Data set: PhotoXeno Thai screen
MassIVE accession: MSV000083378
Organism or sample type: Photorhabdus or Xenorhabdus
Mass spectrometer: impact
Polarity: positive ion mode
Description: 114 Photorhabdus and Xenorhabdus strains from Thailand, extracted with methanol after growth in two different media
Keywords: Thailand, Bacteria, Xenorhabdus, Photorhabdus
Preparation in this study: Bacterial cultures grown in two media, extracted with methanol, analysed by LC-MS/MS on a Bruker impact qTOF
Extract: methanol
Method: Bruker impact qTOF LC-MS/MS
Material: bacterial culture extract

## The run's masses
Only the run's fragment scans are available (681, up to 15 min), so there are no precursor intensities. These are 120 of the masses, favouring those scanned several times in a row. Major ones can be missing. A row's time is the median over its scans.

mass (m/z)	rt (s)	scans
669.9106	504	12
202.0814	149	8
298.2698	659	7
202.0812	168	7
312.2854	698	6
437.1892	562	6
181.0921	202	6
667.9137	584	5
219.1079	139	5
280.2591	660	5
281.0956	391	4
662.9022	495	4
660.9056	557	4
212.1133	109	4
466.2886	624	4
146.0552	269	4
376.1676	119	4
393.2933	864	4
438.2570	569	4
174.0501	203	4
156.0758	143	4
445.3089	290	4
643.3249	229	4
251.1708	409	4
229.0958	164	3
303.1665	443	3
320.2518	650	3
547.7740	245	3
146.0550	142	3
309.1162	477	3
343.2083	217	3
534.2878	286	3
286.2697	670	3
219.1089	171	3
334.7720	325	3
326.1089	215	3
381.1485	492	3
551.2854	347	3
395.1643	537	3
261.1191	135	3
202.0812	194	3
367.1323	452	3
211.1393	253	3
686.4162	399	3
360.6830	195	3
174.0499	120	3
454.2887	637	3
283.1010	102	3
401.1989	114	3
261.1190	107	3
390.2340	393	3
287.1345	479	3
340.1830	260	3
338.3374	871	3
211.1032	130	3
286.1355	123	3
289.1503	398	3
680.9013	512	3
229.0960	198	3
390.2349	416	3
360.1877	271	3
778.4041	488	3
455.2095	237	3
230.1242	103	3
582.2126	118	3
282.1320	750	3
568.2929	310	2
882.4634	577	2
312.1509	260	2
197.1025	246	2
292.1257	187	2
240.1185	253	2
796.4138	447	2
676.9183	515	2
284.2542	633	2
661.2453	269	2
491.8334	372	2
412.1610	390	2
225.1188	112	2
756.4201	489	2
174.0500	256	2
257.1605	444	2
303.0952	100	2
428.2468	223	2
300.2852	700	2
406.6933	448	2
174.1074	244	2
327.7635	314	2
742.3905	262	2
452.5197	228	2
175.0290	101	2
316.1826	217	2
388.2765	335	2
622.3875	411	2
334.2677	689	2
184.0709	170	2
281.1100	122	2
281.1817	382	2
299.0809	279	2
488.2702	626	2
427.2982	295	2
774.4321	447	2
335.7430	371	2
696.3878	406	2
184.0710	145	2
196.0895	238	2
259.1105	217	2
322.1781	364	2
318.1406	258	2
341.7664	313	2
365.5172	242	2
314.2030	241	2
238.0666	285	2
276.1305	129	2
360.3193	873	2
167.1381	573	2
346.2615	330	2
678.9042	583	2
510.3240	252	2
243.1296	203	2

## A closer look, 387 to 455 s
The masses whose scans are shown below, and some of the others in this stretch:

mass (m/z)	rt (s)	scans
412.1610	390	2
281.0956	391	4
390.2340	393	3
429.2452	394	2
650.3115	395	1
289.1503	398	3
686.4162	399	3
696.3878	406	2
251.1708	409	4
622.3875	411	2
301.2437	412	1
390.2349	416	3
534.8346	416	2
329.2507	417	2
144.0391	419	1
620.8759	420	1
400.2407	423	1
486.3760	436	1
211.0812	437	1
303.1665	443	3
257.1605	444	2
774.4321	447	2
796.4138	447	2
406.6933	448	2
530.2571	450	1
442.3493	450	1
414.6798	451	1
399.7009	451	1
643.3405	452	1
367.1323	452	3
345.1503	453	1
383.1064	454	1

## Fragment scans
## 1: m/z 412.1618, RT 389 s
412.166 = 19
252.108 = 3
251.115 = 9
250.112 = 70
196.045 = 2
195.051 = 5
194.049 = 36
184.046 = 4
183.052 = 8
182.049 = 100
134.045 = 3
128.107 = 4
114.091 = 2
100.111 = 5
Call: C17H26N5O5S+; most likely C17H25N5O5S as [M+H]+. No structure assigned.
Peak formulas, by exact mass: 100.111 C6H14N+; 128.107 C7H14NO+; 250.112 C11H16N5S+; 412.166 C17H26N5O5S+ precursor
Chance of each structure for C17H25N5O5S [M+H]+: CSc1nc(NCC=C(C)C)c2ncn(C3OC(CO)C(O)C(O)C3O)c2n1 (in silico): 0.21; not listed: 0.79

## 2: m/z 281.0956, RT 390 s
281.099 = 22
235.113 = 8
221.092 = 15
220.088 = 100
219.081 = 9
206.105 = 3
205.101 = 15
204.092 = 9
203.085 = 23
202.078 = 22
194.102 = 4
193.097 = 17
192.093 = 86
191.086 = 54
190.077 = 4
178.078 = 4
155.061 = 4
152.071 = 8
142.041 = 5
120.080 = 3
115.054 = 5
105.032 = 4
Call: Likely calcium adduct ion: CaC14H22OCl+.

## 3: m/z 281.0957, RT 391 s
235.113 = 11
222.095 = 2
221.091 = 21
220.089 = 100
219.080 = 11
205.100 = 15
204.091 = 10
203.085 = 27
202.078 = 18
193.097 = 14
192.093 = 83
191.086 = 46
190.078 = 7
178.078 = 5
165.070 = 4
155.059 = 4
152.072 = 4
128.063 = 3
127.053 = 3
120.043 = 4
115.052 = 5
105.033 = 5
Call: Likely calcium adduct ion: CaC14H22OCl+.

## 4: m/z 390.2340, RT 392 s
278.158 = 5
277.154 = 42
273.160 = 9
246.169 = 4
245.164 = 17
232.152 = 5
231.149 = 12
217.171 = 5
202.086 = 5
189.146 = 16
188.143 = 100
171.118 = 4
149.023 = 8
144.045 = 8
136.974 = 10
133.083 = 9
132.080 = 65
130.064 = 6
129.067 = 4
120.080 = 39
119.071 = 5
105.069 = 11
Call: Tentative composition C21H32N3O4+.
Peak formulas, by exact mass: 105.069 C8H9+; 119.071 C5H11O3+; 120.080 C8H10N+; 129.067 C10H9+; 130.064 C9H8N+; 132.080 C9H10N+; 144.045 C9H6NO+; 149.023 C8H5O3+; 188.143 C13H18N+; 202.086 C12H12NO2+; 217.171 C14H21N2+; 231.149 C14H19N2O+; 245.164 C15H21N2O+; 273.160 C16H21N2O2+

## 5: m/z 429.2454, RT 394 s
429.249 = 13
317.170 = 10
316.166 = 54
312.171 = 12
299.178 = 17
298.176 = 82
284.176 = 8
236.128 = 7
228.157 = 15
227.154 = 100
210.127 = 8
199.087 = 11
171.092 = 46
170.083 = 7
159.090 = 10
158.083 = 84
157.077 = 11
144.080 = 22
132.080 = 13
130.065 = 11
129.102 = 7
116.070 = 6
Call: C23H33N4O4+; most likely C23H32N4O4 as [M+H]+. No structure assigned.
Peak formulas, by exact mass: 116.070 C5H10NO2+; 129.102 C6H13N2O+; 130.065 C9H8N+; 132.080 C9H10N+; 144.080 C10H10N+; 157.077 C10H9N2+; 159.090 C10H11N2+; 171.092 C11H11N2+; 199.087 C12H11N2O+; 210.127 C15H16N+; 227.154 C15H19N2+; 236.128 C13H18NO3+; 284.176 C17H22N3O+; 312.171 C18H22N3O2+; 429.249 C23H33N4O4+ precursor

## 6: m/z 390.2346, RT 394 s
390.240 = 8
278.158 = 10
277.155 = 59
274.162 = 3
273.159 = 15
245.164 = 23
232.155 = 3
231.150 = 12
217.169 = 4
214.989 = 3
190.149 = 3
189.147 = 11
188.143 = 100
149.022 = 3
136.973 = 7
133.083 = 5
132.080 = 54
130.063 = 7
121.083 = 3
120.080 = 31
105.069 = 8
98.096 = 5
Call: Tentative composition C21H32N3O4+.
Peak formulas, by exact mass: 98.096 C6H12N+; 105.069 C8H9+; 120.080 C8H10N+; 130.063 C9H8N+; 132.080 C9H10N+; 188.143 C13H18N+; 231.150 C14H19N2O+; 245.164 C15H21N2O+; 273.159 C16H21N2O2+; 390.240 C21H32N3O4+ precursor

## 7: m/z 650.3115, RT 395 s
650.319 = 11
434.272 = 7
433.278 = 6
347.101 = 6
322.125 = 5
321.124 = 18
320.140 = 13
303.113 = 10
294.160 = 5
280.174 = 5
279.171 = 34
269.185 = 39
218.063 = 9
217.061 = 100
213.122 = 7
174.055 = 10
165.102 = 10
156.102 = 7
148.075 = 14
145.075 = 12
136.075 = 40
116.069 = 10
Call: By mass alone: 116.069 C5H10NO2+. Formula candidates: C26H53NO15P+, score 0.10. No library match.

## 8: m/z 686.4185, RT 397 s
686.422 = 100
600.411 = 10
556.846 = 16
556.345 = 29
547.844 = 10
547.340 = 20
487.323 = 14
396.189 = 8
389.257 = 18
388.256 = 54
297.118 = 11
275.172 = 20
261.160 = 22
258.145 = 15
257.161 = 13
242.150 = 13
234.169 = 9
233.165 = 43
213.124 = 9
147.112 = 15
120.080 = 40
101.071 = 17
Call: By mass alone: 101.071 C4H9N2O+. No formula scored well. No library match.

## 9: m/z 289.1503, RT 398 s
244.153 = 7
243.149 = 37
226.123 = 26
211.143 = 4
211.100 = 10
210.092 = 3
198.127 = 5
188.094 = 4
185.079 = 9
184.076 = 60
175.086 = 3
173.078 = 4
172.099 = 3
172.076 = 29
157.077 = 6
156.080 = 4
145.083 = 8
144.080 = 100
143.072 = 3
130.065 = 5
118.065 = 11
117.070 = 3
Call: Formula candidates: C16H21N2O3+, score 0.54. The first would be C16H20N2O3 as [M+H]+. Under C16H21N2O3+: fragments: 243.149 C15H19N2O+, 226.123 C15H16NO+, 198.127 C14H16N+, 184.076 C12H10NO+, 172.076 C11H10NO+, 157.077 C10H9N2+, 156.080 C11H10N+, 144.080 C10H10N+, 130.065 C9H8N+, 118.065 C8H8N+. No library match.

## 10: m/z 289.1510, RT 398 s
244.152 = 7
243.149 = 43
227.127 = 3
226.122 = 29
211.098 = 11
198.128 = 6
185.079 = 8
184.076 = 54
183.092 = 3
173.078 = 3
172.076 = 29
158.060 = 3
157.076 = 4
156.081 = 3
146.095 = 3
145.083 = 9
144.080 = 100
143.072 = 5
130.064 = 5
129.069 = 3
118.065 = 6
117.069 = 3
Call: Formula candidates: C16H21N2O3+, score 0.71. The first would be C16H20N2O3 as [M+H]+. Under C16H21N2O3+: peaks explained: 243.149 C15H19N2O+, 226.122 C15H16NO+, 198.128 C14H16N+, 184.076 C12H10NO+, 172.076 C11H10NO+, 157.076 C10H9N2+, 144.080 C10H10N+, 130.064 C9H8N+, 118.065 C8H8N+. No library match.

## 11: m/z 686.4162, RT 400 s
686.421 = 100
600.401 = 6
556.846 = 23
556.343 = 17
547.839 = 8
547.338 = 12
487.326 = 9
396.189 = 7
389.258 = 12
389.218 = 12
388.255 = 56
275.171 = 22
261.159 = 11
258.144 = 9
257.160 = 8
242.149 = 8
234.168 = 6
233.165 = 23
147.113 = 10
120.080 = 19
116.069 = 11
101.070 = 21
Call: By mass alone: 116.069 C5H10NO2+, 101.070 C4H9N2O+. No formula scored well. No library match.

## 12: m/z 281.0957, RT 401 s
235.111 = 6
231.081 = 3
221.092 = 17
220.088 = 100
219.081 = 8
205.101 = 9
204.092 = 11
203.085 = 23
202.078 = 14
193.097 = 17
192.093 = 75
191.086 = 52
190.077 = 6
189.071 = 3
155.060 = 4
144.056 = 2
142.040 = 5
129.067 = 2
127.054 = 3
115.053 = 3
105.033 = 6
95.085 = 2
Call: Likely calcium adduct ion: CaC14H22OCl+.

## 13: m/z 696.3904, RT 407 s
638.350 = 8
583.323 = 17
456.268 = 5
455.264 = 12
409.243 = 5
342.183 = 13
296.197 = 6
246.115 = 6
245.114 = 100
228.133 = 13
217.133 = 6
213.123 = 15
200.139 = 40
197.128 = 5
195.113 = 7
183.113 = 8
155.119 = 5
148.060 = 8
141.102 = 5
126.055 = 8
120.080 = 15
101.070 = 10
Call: By mass alone: 101.070 C4H9N2O+. Formula candidates: C32H54N7O10+, score 0.13. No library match.

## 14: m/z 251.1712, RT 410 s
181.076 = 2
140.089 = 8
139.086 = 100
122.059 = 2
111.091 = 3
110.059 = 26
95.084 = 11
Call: Formula candidates: C14H23N2O2+, score 0.17. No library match.

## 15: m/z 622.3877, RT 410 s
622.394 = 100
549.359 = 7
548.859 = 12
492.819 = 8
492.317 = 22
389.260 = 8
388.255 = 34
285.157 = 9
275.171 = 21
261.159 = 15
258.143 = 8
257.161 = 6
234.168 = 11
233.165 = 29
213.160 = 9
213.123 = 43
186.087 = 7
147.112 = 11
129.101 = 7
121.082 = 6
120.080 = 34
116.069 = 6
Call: By mass alone: 116.069 C5H10NO2+. No formula scored well. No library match.

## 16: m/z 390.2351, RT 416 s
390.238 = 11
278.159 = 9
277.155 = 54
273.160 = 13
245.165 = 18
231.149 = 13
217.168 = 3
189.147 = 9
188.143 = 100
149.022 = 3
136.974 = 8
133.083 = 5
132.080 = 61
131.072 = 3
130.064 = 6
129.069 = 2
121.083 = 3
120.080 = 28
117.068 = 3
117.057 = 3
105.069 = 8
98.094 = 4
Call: Tentative composition C21H32N3O4+.
Peak formulas, by exact mass: 105.069 C8H9+; 120.080 C8H10N+; 130.064 C9H8N+; 132.080 C9H10N+; 188.143 C13H18N+; 231.149 C14H19N2O+; 245.165 C15H21N2O+; 273.160 C16H21N2O2+; 390.238 C21H32N3O4+ precursor

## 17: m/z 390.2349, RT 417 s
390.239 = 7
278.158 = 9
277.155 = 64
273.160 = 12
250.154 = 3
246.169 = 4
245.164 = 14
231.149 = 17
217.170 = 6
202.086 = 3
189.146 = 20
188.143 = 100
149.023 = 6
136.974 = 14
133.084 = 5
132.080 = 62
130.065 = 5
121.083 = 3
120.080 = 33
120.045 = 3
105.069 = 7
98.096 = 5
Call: Tentative composition C21H32N3O4+.
Peak formulas, by exact mass: 98.096 C6H12N+; 105.069 C8H9+; 120.080 C8H10N+; 130.065 C9H8N+; 132.080 C9H10N+; 149.023 C8H5O3+; 188.143 C13H18N+; 217.170 C14H21N2+; 231.149 C14H19N2O+; 245.164 C15H21N2O+; 273.160 C16H21N2O2+; 390.239 C21H32N3O4+ precursor

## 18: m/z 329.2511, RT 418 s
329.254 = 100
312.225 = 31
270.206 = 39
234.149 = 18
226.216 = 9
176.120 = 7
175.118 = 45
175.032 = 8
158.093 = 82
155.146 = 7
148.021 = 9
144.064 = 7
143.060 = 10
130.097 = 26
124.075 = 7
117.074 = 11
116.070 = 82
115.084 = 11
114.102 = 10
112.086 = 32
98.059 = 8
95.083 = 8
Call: Tentatively C10:0 N-Acyl Arginine, CCCCCCCCCC(=O)NC(CCCNC(=N)N)C(=O)O or a related isomer (C16H32N4O3, [M+H]+). The candidate was generated in silico. Class: Carboxylic acids and derivatives.
Peak formulas, by exact mass: 98.059 C5H8NO+; 112.086 C5H10N3+; 114.102 C5H12N3+; 115.084 C5H11N2O+; 116.070 C5H10NO2+; 124.075 C7H10NO+; 130.097 C5H12N3O+; 143.060 C9H7N2+; 144.064 C6H10NO3+; 158.093 C6H12N3O2+; 175.118 C6H15N4O2+; 226.216 C14H28NO+; 270.206 C15H28NO3+ (loss of CH5N3); 312.225 C16H30N3O3+ (loss of NH3); 329.254 C16H33N4O3+ precursor

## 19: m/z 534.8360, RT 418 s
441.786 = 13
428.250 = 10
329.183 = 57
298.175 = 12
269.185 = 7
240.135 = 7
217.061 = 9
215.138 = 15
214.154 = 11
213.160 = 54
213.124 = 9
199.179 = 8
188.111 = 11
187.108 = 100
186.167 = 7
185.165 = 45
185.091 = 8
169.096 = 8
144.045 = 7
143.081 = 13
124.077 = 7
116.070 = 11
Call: By mass alone: 124.077 C7H10NO+, 116.070 C5H10NO2+. No formula scored well. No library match.

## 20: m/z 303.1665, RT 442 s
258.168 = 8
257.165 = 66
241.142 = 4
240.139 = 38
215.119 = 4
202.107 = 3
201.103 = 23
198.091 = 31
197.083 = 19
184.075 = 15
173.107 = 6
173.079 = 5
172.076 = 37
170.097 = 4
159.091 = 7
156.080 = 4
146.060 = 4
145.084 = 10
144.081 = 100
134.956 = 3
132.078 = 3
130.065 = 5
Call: Tentative composition C17H23N2O3+.
Peak formulas, by exact mass: 130.065 C9H8N+; 144.081 C10H10N+; 156.080 C11H10N+; 159.091 C10H11N2+; 170.097 C12H12N+; 172.076 C11H10NO+; 173.107 C11H13N2+; 184.075 C12H10NO+; 198.091 C13H12NO+; 201.103 C12H13N2O+; 215.119 C13H15N2O+ (loss of C4H8O2); 240.139 C16H18NO+ (loss of CH5NO2); 257.165 C16H21N2O+ (loss of CH2O2)

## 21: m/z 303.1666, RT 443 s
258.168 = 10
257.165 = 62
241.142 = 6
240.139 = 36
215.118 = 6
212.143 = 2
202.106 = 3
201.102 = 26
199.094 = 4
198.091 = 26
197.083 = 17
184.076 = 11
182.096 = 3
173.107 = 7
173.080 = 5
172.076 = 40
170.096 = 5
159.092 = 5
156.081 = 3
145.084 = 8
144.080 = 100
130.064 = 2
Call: Tentative composition C17H23N2O3+.
Peak formulas, by exact mass: 144.080 C10H10N+; 159.092 C10H11N2+; 170.096 C12H12N+; 172.076 C11H10NO+; 173.107 C11H13N2+; 184.076 C12H10NO+; 198.091 C13H12NO+; 201.102 C12H13N2O+; 215.118 C13H15N2O+ (loss of C4H8O2); 240.139 C16H18NO+ (loss of CH5NO2); 257.165 C16H21N2O+ (loss of CH2O2)

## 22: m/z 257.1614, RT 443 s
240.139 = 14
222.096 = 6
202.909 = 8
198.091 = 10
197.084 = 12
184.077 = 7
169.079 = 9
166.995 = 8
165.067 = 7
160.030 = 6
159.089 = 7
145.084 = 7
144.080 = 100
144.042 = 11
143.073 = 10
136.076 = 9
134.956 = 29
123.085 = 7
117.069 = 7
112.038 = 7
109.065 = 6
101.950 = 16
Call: Tentative composition C16H21N2O+.
Peak formulas, by exact mass: 109.065 C7H9O+; 117.069 C9H9+; 136.076 C8H10NO+; 144.042 C9H6NO+; 144.080 C10H10N+; 159.089 C10H11N2+ (loss of C6H10O); 198.091 C13H12NO+ (loss of C3H9N); 240.139 C16H18NO+ (loss of NH3)
Chance of each structure for C16H20N2O [M+H]+: N-[2-(1H-indol-3-yl)ethyl]hex-5-enamide, C=CCCCC(=O)NCCc1c[nH]c2ccccc12: 0.22; N-[2-(1H-indol-3-yl)ethyl]-4-methylpent-2-enamide, CC(C)C=CC(=O)NCCc1c[nH]c2ccccc12: 0.05; not listed: 0.73

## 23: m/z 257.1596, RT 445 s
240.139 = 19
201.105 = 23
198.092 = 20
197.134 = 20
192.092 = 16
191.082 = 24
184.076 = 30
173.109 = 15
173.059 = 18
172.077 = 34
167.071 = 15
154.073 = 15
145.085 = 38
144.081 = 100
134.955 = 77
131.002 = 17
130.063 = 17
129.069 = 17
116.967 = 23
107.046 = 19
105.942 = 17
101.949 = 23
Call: No formula scored well. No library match.

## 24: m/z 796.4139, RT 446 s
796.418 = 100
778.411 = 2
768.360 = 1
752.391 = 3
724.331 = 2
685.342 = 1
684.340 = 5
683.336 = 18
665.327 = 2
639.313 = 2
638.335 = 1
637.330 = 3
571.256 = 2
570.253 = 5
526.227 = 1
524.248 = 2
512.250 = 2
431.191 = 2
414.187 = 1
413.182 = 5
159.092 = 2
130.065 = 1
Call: C38H59N7NaO10+; most likely C38H59N7O10 as [M+Na]+. No structure assigned. Another ion of the same compound would help confirm this.
Peak formulas, by exact mass: 130.065 C9H8N+; 159.092 C10H11N2+; 724.331 C33H47N7NaO10+ (loss of C5H12); 778.411 C38H57N7NaO9+ (loss of H2O); 796.418 C38H59N7NaO10+ precursor

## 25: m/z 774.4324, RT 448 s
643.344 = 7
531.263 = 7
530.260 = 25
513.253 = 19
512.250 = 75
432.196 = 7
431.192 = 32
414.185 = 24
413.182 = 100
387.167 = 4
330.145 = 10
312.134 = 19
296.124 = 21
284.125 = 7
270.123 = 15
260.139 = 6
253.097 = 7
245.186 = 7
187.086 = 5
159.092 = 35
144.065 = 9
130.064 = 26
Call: Comes out with scan 24, and the two masses fit one molecule, C38H59N7O10, as [M+Na]+ there and [M+H]+ here. The ion is then C38H60N7O10+.
Peak formulas, by exact mass: 130.064 C9H8N+; 144.065 C6H10NO3+; 159.092 C10H11N2+; 187.086 C11H11N2O+; 530.260 C26H36N5O7+

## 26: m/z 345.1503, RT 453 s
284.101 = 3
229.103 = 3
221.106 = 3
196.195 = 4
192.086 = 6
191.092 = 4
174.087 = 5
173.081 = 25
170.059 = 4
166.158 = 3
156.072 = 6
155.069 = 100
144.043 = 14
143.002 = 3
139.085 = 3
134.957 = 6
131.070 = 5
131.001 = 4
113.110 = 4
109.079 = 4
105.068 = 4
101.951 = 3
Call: Composition C16H25O8+; not identified further. Another ion of the same compound would help confirm this.
Peak formulas, by exact mass: 105.068 C8H9+; 131.070 C6H11O3+; 155.069 C8H11O3+; 173.081 C8H13O4+

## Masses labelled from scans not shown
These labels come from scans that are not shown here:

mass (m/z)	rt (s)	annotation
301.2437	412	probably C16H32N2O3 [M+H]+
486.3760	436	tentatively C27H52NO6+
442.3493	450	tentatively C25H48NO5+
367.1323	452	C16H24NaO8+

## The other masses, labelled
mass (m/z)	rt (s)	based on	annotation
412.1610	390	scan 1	probably C17H25N5O5S [M+H]+
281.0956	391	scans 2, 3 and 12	probably a calcium adduct ion
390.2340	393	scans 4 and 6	tentatively C21H32N3O4+
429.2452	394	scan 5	probably C23H32N4O4 [M+H]+
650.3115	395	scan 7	not assigned
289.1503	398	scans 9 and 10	not assigned
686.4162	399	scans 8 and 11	not assigned
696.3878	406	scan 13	not assigned
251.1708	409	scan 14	not assigned
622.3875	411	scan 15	not assigned
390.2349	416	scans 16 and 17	tentatively C21H32N3O4+
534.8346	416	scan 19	not assigned
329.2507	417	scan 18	tentatively C10:0 N-Acyl Arginine or an isomer, C16H32N4O3 [M+H]+
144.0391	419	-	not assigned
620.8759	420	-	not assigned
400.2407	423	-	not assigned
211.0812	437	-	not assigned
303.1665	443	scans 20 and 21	tentatively C17H23N2O3+
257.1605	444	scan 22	tentatively C16H21N2O+
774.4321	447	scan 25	probably C38H59N7O10 [M+H]+
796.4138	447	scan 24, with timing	probably [M+Na]+ of the molecule that gives 774.4321 (C38H59N7O10)
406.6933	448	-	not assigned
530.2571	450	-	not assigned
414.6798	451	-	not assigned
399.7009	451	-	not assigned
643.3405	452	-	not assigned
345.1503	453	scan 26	probably C16H25O8+
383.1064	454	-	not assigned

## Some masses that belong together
- At 447 s, 2 masses probably come from one molecule, C38H59N7O10: 774.4321 [M+H]+ and 796.4138 [M+Na]+.